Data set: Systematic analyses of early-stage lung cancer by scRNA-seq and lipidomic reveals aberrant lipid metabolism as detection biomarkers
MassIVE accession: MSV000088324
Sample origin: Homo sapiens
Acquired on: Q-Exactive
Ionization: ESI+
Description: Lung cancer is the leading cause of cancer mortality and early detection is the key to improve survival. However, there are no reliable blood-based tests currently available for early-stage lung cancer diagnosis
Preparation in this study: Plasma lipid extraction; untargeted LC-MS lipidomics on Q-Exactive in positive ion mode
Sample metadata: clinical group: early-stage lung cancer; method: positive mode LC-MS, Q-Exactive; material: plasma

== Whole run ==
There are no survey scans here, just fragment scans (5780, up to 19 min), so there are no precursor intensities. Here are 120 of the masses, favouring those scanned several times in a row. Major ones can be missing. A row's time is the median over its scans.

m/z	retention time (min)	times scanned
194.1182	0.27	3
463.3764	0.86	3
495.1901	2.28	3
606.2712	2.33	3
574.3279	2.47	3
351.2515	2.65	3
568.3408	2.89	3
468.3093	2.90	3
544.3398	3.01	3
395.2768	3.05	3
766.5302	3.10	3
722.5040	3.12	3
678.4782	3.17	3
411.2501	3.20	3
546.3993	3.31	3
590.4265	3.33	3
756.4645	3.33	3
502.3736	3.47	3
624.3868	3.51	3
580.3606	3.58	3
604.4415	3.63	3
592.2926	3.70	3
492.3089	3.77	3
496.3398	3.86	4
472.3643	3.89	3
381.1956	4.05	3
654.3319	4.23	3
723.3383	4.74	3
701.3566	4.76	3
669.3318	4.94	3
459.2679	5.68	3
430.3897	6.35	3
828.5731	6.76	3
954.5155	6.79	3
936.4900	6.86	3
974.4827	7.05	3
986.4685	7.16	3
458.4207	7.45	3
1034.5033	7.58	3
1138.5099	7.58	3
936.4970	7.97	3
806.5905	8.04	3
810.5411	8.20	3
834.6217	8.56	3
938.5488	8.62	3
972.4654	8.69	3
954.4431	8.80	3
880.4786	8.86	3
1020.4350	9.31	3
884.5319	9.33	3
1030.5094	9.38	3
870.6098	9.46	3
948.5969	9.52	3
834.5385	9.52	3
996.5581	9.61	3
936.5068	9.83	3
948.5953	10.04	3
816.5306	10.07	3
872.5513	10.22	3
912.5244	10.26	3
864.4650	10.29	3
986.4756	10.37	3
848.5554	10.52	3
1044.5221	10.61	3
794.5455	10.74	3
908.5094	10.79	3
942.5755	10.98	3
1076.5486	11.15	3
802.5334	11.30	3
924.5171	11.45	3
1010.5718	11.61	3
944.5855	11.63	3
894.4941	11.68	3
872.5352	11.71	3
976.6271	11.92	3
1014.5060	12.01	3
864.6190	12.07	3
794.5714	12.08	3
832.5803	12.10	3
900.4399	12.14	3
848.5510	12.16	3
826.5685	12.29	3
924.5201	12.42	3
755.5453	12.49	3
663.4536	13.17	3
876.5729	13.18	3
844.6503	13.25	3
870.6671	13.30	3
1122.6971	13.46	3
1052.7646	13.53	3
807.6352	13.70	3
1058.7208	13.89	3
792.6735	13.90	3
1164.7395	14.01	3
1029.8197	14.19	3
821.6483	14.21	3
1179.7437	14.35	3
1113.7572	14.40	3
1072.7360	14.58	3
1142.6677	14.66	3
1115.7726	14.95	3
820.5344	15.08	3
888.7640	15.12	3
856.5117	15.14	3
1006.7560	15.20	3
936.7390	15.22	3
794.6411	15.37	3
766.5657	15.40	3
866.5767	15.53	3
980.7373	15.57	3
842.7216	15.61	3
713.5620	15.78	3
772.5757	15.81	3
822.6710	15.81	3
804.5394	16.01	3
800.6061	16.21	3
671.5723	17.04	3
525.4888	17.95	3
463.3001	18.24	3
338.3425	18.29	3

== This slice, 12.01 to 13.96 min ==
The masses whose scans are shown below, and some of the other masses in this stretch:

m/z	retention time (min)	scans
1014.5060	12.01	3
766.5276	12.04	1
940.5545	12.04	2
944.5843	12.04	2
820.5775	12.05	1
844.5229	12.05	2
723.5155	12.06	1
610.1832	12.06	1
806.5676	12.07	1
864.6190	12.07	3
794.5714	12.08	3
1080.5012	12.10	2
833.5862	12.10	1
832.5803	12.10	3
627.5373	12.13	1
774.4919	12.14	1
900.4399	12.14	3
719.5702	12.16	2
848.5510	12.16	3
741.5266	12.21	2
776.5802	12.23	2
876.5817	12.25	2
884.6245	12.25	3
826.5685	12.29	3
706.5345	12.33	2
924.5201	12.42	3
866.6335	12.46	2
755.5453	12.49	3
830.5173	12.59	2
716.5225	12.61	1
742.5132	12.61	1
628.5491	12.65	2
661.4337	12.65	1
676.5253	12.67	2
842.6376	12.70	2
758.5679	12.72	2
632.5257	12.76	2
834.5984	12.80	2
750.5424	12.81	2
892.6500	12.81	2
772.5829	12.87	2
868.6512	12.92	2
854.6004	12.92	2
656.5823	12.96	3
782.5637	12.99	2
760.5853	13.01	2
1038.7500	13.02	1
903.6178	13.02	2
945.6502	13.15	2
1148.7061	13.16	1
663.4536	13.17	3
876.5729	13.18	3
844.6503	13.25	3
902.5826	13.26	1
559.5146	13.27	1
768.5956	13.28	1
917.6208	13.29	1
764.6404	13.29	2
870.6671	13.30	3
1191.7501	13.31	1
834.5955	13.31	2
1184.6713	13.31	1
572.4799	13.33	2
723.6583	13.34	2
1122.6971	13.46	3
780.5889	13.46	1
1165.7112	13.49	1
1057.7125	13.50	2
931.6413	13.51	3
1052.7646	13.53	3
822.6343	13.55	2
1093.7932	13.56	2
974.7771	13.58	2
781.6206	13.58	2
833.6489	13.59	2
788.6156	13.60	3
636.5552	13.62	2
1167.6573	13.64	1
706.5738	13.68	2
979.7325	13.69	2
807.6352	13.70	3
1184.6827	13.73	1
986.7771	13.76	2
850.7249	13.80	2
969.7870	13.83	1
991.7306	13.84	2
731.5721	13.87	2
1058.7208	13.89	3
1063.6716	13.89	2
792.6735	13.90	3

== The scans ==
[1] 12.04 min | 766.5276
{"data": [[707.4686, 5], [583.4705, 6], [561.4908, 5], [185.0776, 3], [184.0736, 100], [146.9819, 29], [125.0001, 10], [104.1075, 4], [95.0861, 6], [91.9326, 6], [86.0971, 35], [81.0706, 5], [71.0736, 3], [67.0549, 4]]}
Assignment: Fragments with one fitting formula: 95.0861 C7H11+, 86.0971 C5H12N+, 81.0706 C6H9+.

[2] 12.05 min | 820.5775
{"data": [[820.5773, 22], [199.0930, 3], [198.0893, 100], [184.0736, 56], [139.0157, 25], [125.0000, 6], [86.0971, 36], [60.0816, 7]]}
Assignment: Fragments with one fitting formula: 86.0971 C5H12N+, 60.0816 C3H10N+.

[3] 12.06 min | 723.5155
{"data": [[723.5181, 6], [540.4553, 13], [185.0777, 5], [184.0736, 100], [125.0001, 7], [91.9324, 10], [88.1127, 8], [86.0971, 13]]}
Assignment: Fragments with one fitting formula: 88.1127 C5H14N+, 86.0971 C5H12N+.

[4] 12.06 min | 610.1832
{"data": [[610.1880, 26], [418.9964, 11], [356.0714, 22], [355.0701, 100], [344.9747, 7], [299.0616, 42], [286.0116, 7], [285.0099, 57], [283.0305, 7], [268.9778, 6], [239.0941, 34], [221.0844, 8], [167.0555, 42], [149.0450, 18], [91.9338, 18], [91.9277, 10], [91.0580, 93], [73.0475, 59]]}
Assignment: Likely siloxane background ion.

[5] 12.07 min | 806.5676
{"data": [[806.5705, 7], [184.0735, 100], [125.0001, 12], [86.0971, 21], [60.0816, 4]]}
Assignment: phosphatidylcholine; PC 38:6; C46H80NO8P; [M+H]+.
Peak assignments:
  806.5705 C46H81NO8P+ precursor
  125.0001 C2H6O4P+
  86.0971 C5H12N+

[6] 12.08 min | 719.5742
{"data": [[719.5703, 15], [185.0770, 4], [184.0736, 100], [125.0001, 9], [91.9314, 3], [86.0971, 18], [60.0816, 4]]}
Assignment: Likely formula C39H79N2O7P ([M+H]+, ion C39H80N2O7P+).
Peak assignments:
  719.5703 C39H80N2O7P+ precursor
  125.0001 C2H6O4P+
  86.0971 C5H12N+

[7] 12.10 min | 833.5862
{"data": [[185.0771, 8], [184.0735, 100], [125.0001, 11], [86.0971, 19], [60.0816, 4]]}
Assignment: Likely the lipid PC 40:7 (C48H82NO8P, [M+H]+). What was isolated is the M+1 isotope of that ion.

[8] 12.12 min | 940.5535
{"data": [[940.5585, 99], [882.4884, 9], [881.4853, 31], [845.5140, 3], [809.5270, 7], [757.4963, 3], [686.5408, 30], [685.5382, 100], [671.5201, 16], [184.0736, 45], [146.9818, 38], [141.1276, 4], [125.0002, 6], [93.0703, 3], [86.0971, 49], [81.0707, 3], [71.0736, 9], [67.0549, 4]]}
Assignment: Neutral losses: C3H9N to 881.4853. Fragments with one fitting formula: 86.0971 C5H12N+.

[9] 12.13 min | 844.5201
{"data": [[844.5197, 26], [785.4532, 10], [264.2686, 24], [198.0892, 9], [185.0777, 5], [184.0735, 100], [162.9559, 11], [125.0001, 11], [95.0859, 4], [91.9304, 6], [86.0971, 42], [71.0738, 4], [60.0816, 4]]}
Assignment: Comes out with scan 5, and together they fit one molecule, C46H80NO8P, as [M+H]+ there and [M+K]+ here. Going by this scan only: Neutral losses: C3H9N to 785.4532. Fragments with one fitting formula: 86.0971 C5H12N+.

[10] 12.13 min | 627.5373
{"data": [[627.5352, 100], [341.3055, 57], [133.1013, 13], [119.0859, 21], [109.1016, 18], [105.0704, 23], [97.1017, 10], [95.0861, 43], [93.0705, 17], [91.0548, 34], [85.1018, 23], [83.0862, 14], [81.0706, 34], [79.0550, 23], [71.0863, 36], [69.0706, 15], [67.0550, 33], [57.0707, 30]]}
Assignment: Ion formula probably C41H71O4+.
Peak assignments:
  627.5352 C41H71O4+ precursor
  341.3055 C21H41O3+
  133.1013 C10H13+
  119.0859 C9H11+
  109.1016 C8H13+
  105.0704 C8H9+
  97.1017 C7H13+
  95.0861 C7H11+
  93.0705 C7H9+
  91.0548 C7H7+
  85.1018 C6H13+
  83.0862 C6H11+
  81.0706 C6H9+
  79.0550 C6H7+
  71.0863 C5H11+
  69.0706 C5H9+
  67.0550 C5H7+
  57.0707 C4H9+

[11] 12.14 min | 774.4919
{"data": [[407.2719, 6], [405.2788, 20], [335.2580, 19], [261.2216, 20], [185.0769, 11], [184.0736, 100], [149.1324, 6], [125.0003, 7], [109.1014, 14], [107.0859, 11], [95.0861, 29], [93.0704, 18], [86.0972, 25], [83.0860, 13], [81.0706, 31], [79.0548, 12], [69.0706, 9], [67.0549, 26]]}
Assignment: Fragments with one fitting formula: 109.1014 C8H13+, 107.0859 C8H11+, 95.0861 C7H11+, 93.0704 C7H9+, 86.0972 C5H12N+, 83.0860 C6H11+, 81.0706 C6H9+, 79.0548 C6H7+, 69.0706 C5H9+, 67.0549 C5H7+.

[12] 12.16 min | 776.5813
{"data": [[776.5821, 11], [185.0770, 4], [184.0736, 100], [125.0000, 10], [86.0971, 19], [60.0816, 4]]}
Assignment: Likely formula C42H82NO9P ([M+H]+, ion C42H83NO9P+). Likely class: Glycerophospholipids.
Peak assignments:
  776.5821 C42H83NO9P+ precursor
  125.0000 C2H6O4P+
  86.0971 C5H12N+

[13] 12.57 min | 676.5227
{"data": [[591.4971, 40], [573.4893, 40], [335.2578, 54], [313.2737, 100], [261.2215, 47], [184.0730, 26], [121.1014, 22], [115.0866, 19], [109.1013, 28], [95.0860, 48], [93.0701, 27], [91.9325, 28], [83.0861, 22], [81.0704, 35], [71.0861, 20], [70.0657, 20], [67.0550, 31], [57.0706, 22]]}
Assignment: Candidate ion formulas, none certain: C37H75NO7P+, score 0.24. Fragments with one fitting formula: 121.1014 C9H13+, 115.0866 C5H11N2O+, 109.1013 C8H13+, 95.0860 C7H11+, 93.0701 C7H9+, 83.0861 C6H11+, 81.0704 C6H9+, 71.0861 C5H11+, 70.0657 C4H8N+, 67.0550 C5H7+, 57.0706 C4H9+. Possible markers: 70.0657 (proline immonium).

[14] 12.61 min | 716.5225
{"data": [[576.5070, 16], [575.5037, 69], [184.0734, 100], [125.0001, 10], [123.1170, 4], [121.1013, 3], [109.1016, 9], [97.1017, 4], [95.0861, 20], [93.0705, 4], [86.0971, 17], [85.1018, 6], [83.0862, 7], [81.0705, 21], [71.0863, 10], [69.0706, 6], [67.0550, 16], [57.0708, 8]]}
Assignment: Ion formula C39H75NO8P+; adduct and structure open. Likely class: Glycerophospholipids. A better scan would help confirm this.
Peak assignments:
  575.5037 C37H67O4+ (C2H8NO4P lost)
  125.0001 C2H6O4P+
  109.1016 C8H13+
  97.1017 C7H13+
  95.0861 C7H11+
  86.0971 C5H12N+
  85.1018 C6H13+
  83.0862 C6H11+
  81.0705 C6H9+
  71.0863 C5H11+
  69.0706 C5H9+
  67.0550 C5H7+
  57.0708 C4H9+

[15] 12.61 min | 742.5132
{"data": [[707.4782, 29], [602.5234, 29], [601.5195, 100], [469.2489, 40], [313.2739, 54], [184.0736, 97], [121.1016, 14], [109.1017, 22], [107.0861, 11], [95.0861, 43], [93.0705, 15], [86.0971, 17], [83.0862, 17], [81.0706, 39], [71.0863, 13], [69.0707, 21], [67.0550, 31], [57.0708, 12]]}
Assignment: Neutral losses: H2O + NH3 to 707.4782. Fragments with one fitting formula: 121.1016 C9H13+, 109.1017 C8H13+, 107.0861 C8H11+, 95.0861 C7H11+, 93.0705 C7H9+, 86.0971 C5H12N+, 83.0862 C6H11+, 81.0706 C6H9+, 71.0863 C5H11+, 69.0707 C5H9+, 67.0550 C5H7+, 57.0708 C4H9+.

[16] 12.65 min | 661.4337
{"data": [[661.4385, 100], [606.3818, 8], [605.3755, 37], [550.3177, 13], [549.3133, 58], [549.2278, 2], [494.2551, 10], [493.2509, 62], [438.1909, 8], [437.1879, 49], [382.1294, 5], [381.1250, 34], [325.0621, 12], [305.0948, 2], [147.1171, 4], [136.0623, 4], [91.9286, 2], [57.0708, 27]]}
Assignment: Ion formula probably C42H62O4P+.
Peak assignments:
  661.4385 C42H62O4P+ precursor
  605.3755 C38H54O4P+ (C4H8 lost)
  549.3133 C34H46O4P+ (C8H16 lost)
  493.2509 C30H38O4P+ (C12H24 lost)
  437.1879 C26H30O4P+
  381.1250 C22H22O4P+
  325.0621 C18H14O4P+
  147.1171 C11H15+
  57.0708 C4H9+
Candidates for C42H61O4P [M+H]+, with the chance of each:
  CC(C)(C)c1ccc(OP2(=O)Oc3c(cc(C(C)(C)C)cc3C(C)(C)C)-c3cc(C(C)(C)C)cc(C(C)(C)C)c3O2)c(C(C)(C)C)c1 (in silico) 0.15
  not listed 0.85

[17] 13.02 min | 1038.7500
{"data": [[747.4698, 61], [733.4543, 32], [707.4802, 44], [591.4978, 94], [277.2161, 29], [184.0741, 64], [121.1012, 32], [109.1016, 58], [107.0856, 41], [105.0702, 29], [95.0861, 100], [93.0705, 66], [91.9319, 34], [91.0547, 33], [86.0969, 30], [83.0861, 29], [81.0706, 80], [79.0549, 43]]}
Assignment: Fragments with one fitting formula: 121.1012 C9H13+, 109.1016 C8H13+, 107.0856 C8H11+, 105.0702 C8H9+, 95.0861 C7H11+, 93.0705 C7H9+, 91.0547 C7H7+, 86.0969 C5H12N+, 83.0861 C6H11+, 81.0706 C6H9+, 79.0549 C6H7+. Possible markers: 91.0547 (benzyl or tropylium).

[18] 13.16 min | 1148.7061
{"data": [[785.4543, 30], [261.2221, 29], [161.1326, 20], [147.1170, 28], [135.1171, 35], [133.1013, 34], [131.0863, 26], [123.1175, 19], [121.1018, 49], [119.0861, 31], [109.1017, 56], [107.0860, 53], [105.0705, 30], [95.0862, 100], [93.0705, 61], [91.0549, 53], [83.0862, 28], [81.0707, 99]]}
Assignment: Fragments with one fitting formula: 147.1170 C11H15+, 135.1171 C10H15+, 133.1013 C10H13+, 131.0863 C10H11+, 123.1175 C9H15+, 121.1018 C9H13+, 119.0861 C9H11+, 109.1017 C8H13+, 107.0860 C8H11+, 105.0705 C8H9+, 95.0862 C7H11+, 93.0705 C7H9+, 91.0549 C7H7+, 83.0862 C6H11+, 81.0707 C6H9+. Possible markers: 91.0549 (benzyl or tropylium).

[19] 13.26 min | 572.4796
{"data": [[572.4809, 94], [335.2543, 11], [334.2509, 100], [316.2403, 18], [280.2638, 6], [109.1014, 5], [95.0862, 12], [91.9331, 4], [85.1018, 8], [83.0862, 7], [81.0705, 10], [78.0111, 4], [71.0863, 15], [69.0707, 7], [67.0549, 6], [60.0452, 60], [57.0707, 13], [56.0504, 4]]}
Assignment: Candidate ion formulas, none certain: C33H67NO4P+, score 0.21; C35H62N3O3+, score 0.09. Fragments with one fitting formula: 109.1014 C8H13+, 95.0862 C7H11+, 85.1018 C6H13+, 83.0862 C6H11+, 81.0705 C6H9+, 71.0863 C5H11+, 69.0707 C5H9+, 67.0549 C5H7+, 60.0452 C2H6NO+, 57.0707 C4H9+.

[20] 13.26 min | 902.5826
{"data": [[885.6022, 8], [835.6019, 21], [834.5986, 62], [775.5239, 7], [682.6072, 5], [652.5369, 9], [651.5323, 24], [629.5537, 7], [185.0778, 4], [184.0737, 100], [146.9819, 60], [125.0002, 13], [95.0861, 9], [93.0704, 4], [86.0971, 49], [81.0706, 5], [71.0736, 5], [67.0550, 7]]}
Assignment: Ion formula probably C49H86NNaO10P+. Another ion of the same compound would help confirm this.
Peak assignments:
  146.9819 C2H5NaO4P+
  95.0861 C7H11+
  93.0704 C7H9+
  86.0971 C5H12N+
  81.0706 C6H9+
  67.0550 C5H7+

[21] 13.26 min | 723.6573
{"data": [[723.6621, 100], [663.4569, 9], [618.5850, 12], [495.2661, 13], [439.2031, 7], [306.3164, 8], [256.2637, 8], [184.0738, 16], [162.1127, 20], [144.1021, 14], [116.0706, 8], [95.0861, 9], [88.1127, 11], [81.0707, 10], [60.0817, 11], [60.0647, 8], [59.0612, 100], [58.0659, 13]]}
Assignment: Candidate ion formulas, none certain: C44H87N2O5+, score 0.09. Fragments with one fitting formula: 116.0706 C5H10NO2+, 95.0861 C7H11+, 88.1127 C5H14N+, 81.0707 C6H9+, 60.0817 C3H10N+, 59.0612 C2H7N2+, 58.0659 C3H8N+.

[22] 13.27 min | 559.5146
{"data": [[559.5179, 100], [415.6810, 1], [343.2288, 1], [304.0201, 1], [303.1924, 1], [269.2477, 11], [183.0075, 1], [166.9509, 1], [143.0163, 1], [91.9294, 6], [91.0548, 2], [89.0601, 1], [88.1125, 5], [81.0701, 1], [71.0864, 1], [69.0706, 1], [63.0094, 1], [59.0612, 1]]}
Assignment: Ion formula probably C34H68N2NaO2+. Another ion of the same compound would help confirm this.
Peak assignments:
  559.5179 C34H68N2NaO2+ precursor
  269.2477 C17H33O2+
  91.0548 C7H7+
  88.1125 C5H14N+
  81.0701 C6H9+
  71.0864 C5H11+
  69.0706 C5H9+
  59.0612 C2H7N2+

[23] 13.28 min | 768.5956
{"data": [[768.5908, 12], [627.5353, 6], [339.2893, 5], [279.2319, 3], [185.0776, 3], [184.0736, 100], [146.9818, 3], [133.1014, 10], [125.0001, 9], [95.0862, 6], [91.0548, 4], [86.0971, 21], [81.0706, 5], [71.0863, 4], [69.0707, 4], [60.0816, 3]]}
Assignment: Ion formula probably C44H83NO7P+. Likely class: Glycerophospholipids.
Peak assignments:
  768.5908 C44H83NO7P+ precursor
  627.5353 C41H71O4+
  339.2893 C21H39O3+
  133.1014 C10H13+
  125.0001 C2H6O4P+
  95.0862 C7H11+
  86.0971 C5H12N+
  81.0706 C6H9+

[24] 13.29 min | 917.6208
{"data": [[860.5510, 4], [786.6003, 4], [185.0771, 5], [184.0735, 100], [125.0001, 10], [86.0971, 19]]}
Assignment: Likely formula C48H89N2O12P ([M+H]+, ion C48H90N2O12P+). Likely class: Glycerophospholipids.
Peak assignments:
  786.6003 C44H85NO8P+ (C4H5NO4 lost)
  125.0001 C2H6O4P+
  86.0971 C5H12N+
Candidates for C48H89N2O12P [M+H]+, with the chance of each:
  CCCCCC(O)C=CC1C(O)CC(O)C1CC(=O)CCCCC(=O)OC(COC(=O)CCCCCCCCCC=CCCCCCCCCN)COP(=O)([O-])OCC[N+](C)(C)C (in silico) 0.10
  not listed 0.90

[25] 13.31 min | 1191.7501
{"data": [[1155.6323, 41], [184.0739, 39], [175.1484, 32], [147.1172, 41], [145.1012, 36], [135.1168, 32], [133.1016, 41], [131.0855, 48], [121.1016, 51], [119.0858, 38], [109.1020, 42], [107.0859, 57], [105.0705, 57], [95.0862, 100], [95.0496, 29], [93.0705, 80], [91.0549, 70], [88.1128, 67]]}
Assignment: Fragments with one fitting formula: 147.1172 C11H15+, 135.1168 C10H15+, 133.1016 C10H13+, 131.0855 C10H11+, 121.1016 C9H13+, 119.0858 C9H11+, 109.1020 C8H13+, 107.0859 C8H11+, 105.0705 C8H9+, 95.0862 C7H11+, 93.0705 C7H9+, 91.0549 C7H7+, 88.1128 C5H14N+. Possible markers: 91.0549 (benzyl or tropylium).

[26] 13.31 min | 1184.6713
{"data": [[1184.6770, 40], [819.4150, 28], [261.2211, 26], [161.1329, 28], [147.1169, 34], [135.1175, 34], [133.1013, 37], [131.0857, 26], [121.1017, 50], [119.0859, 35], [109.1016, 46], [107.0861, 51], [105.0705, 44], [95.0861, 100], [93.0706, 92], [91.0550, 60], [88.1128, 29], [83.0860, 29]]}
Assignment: Fragments with one fitting formula: 161.1329 C12H17+, 147.1169 C11H15+, 135.1175 C10H15+, 133.1013 C10H13+, 131.0857 C10H11+, 121.1017 C9H13+, 119.0859 C9H11+, 109.1016 C8H13+, 107.0861 C8H11+, 105.0705 C8H9+, 95.0861 C7H11+, 93.0706 C7H9+, 91.0550 C7H7+, 88.1128 C5H14N+, 83.0860 C6H11+. Possible markers: 91.0550 (benzyl or tropylium).

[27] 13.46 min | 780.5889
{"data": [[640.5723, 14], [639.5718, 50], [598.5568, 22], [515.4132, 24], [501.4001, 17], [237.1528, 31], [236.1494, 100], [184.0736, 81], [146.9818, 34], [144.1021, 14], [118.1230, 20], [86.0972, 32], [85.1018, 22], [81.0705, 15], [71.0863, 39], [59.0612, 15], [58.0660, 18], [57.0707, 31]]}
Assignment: Ion formula probably C45H83NO7P+. Likely class: Glycerophospholipids.
Peak assignments:
  639.5718 C43H75O3+ (C2H8NO4P lost)
  598.5568 C40H72NO2+ (C5H11O5P lost)
  515.4132 C33H55O4+
  144.1021 C7H14NO2+
  118.1230 C6H16NO+
  86.0972 C5H12N+
  85.1018 C6H13+
  81.0705 C6H9+
  71.0863 C5H11+
  58.0660 C3H8N+
  57.0707 C4H9+

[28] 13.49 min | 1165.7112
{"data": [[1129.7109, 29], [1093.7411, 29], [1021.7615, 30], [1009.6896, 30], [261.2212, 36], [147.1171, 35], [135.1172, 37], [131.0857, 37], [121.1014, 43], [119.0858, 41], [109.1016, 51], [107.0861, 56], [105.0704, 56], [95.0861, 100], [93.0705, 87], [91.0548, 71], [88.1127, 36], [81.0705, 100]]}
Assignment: Fragments with one fitting formula: 147.1171 C11H15+, 135.1172 C10H15+, 131.0857 C10H11+, 121.1014 C9H13+, 119.0858 C9H11+, 109.1016 C8H13+, 107.0861 C8H11+, 105.0704 C8H9+, 95.0861 C7H11+, 93.0705 C7H9+, 91.0548 C7H7+, 88.1127 C5H14N+, 81.0705 C6H9+. Possible markers: 91.0548 (benzyl or tropylium).

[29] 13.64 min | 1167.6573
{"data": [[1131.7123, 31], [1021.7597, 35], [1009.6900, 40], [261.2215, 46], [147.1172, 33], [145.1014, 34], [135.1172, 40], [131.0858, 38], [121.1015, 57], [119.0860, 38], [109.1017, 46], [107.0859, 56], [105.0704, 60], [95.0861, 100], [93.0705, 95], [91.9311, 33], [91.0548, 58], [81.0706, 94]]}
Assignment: Fragments with one fitting formula: 147.1172 C11H15+, 145.1014 C11H13+, 135.1172 C10H15+, 131.0858 C10H11+, 121.1015 C9H13+, 119.0860 C9H11+, 109.1017 C8H13+, 107.0859 C8H11+, 105.0704 C8H9+, 95.0861 C7H11+, 93.0705 C7H9+, 91.0548 C7H7+, 81.0706 C6H9+. Possible markers: 91.0548 (benzyl or tropylium).

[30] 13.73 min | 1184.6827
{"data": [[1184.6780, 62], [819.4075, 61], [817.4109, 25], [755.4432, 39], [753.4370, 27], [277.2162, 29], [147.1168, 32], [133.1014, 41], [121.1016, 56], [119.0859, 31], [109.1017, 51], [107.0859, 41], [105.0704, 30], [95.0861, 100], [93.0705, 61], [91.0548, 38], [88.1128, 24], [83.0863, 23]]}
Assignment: Fragments with one fitting formula: 133.1014 C10H13+, 121.1016 C9H13+, 119.0859 C9H11+, 109.1017 C8H13+, 107.0859 C8H11+, 105.0704 C8H9+, 95.0861 C7H11+, 93.0705 C7H9+, 91.0548 C7H7+, 88.1128 C5H14N+, 83.0863 C6H11+. Possible markers: 91.0548 (benzyl or tropylium).

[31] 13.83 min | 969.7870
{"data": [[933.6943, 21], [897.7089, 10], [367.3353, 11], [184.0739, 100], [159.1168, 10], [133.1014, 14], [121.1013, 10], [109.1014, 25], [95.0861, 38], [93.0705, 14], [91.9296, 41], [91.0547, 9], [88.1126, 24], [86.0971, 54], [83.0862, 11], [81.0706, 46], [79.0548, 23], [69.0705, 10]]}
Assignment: Fragments with one fitting formula: 133.1014 C10H13+, 121.1013 C9H13+, 109.1014 C8H13+, 95.0861 C7H11+, 93.0705 C7H9+, 91.0547 C7H7+, 88.1126 C5H14N+, 86.0971 C5H12N+, 83.0862 C6H11+, 81.0706 C6H9+, 79.0548 C6H7+, 69.0705 C5H9+.

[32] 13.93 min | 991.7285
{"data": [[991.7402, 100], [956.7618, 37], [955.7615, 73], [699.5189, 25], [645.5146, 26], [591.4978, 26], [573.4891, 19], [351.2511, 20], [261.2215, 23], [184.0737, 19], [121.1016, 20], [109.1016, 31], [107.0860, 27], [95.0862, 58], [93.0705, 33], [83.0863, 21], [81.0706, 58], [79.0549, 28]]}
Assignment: Fragments with one fitting formula: 121.1016 C9H13+, 109.1016 C8H13+, 107.0860 C8H11+, 95.0862 C7H11+, 93.0705 C7H9+, 83.0863 C6H11+, 81.0706 C6H9+, 79.0549 C6H7+.

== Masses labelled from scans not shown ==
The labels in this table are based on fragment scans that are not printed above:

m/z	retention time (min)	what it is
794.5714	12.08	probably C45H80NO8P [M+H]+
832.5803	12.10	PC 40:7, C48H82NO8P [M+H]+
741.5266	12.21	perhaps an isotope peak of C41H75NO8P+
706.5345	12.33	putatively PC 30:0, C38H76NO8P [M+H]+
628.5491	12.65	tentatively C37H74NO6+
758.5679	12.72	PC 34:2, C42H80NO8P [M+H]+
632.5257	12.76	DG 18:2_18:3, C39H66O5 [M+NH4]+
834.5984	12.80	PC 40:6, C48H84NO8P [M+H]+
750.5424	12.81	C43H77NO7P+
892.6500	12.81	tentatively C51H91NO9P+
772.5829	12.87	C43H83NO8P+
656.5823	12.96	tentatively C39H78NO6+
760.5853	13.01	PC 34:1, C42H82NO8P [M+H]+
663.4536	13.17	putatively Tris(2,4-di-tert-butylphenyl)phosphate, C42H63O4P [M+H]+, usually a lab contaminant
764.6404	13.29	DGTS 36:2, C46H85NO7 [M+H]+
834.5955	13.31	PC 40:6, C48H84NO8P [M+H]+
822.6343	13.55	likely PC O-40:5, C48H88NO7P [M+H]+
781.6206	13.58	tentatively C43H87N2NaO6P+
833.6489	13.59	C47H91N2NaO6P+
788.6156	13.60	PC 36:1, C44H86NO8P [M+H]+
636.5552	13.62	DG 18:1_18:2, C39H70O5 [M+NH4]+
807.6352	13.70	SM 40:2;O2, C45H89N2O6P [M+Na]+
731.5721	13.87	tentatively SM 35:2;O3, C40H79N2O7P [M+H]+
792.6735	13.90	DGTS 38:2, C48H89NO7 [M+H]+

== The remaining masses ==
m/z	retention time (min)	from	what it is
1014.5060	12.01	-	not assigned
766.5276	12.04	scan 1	not assigned
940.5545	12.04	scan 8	not assigned
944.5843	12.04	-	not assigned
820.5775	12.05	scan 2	not assigned
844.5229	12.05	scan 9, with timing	probably [M+K]+ of the molecule that gives 806.5676 (PC 38:6)
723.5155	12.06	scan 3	not assigned
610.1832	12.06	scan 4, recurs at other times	probably a siloxane background ion (perhaps background, or a peak's tail)
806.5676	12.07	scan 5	PC 38:6, C46H80NO8P [M+H]+
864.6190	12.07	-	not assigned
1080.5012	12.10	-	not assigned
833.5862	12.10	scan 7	perhaps an isotope peak of C48H83NO8P+
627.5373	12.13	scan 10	tentatively C41H71O4+
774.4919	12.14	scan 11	not assigned
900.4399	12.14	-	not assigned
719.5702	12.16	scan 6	probably C39H79N2O7P [M+H]+
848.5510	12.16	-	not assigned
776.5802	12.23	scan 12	probably C42H82NO9P [M+H]+
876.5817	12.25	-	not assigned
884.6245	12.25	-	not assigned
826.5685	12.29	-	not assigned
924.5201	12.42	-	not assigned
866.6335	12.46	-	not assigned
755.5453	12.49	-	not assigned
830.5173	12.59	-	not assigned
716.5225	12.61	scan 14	probably C39H75NO8P+
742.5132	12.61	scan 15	not assigned
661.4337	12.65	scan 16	tentatively C42H62O4P+
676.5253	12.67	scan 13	not assigned
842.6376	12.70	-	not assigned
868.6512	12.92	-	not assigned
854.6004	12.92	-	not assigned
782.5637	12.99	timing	probably [M+Na]+ of the molecule that gives 760.5853 (PC 34:1)
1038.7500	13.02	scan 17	not assigned
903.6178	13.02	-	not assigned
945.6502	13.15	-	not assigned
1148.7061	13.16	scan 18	not assigned
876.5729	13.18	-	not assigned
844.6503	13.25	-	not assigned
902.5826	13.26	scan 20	tentatively C49H86NNaO10P+
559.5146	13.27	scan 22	tentatively C34H68N2NaO2+
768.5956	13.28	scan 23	tentatively C44H83NO7P+
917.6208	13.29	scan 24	probably C48H89N2O12P [M+H]+
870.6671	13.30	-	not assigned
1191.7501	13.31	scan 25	not assigned
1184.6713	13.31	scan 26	not assigned
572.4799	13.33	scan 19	not assigned
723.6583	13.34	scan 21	not assigned
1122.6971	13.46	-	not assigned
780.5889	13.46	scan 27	tentatively C45H83NO7P+
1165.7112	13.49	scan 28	not assigned
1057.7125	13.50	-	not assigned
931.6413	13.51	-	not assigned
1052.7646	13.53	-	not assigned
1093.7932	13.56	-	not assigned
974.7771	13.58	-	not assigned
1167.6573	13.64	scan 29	not assigned
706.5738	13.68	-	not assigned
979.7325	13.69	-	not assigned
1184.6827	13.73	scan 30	not assigned
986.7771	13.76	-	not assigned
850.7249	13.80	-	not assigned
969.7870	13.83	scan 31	not assigned
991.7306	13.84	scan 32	not assigned
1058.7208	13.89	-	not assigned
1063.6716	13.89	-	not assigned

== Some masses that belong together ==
- At 12.07 min, 2 masses probably come from one molecule, PC 38:6 (C46H80NO8P): 806.5676 [M+H]+ and 844.5229 [M+K]+.
- At 13.01 min, 2 masses probably come from one molecule, PC 34:1 (C42H82NO8P): 760.5853 [M+H]+ and 782.5637 [M+Na]+.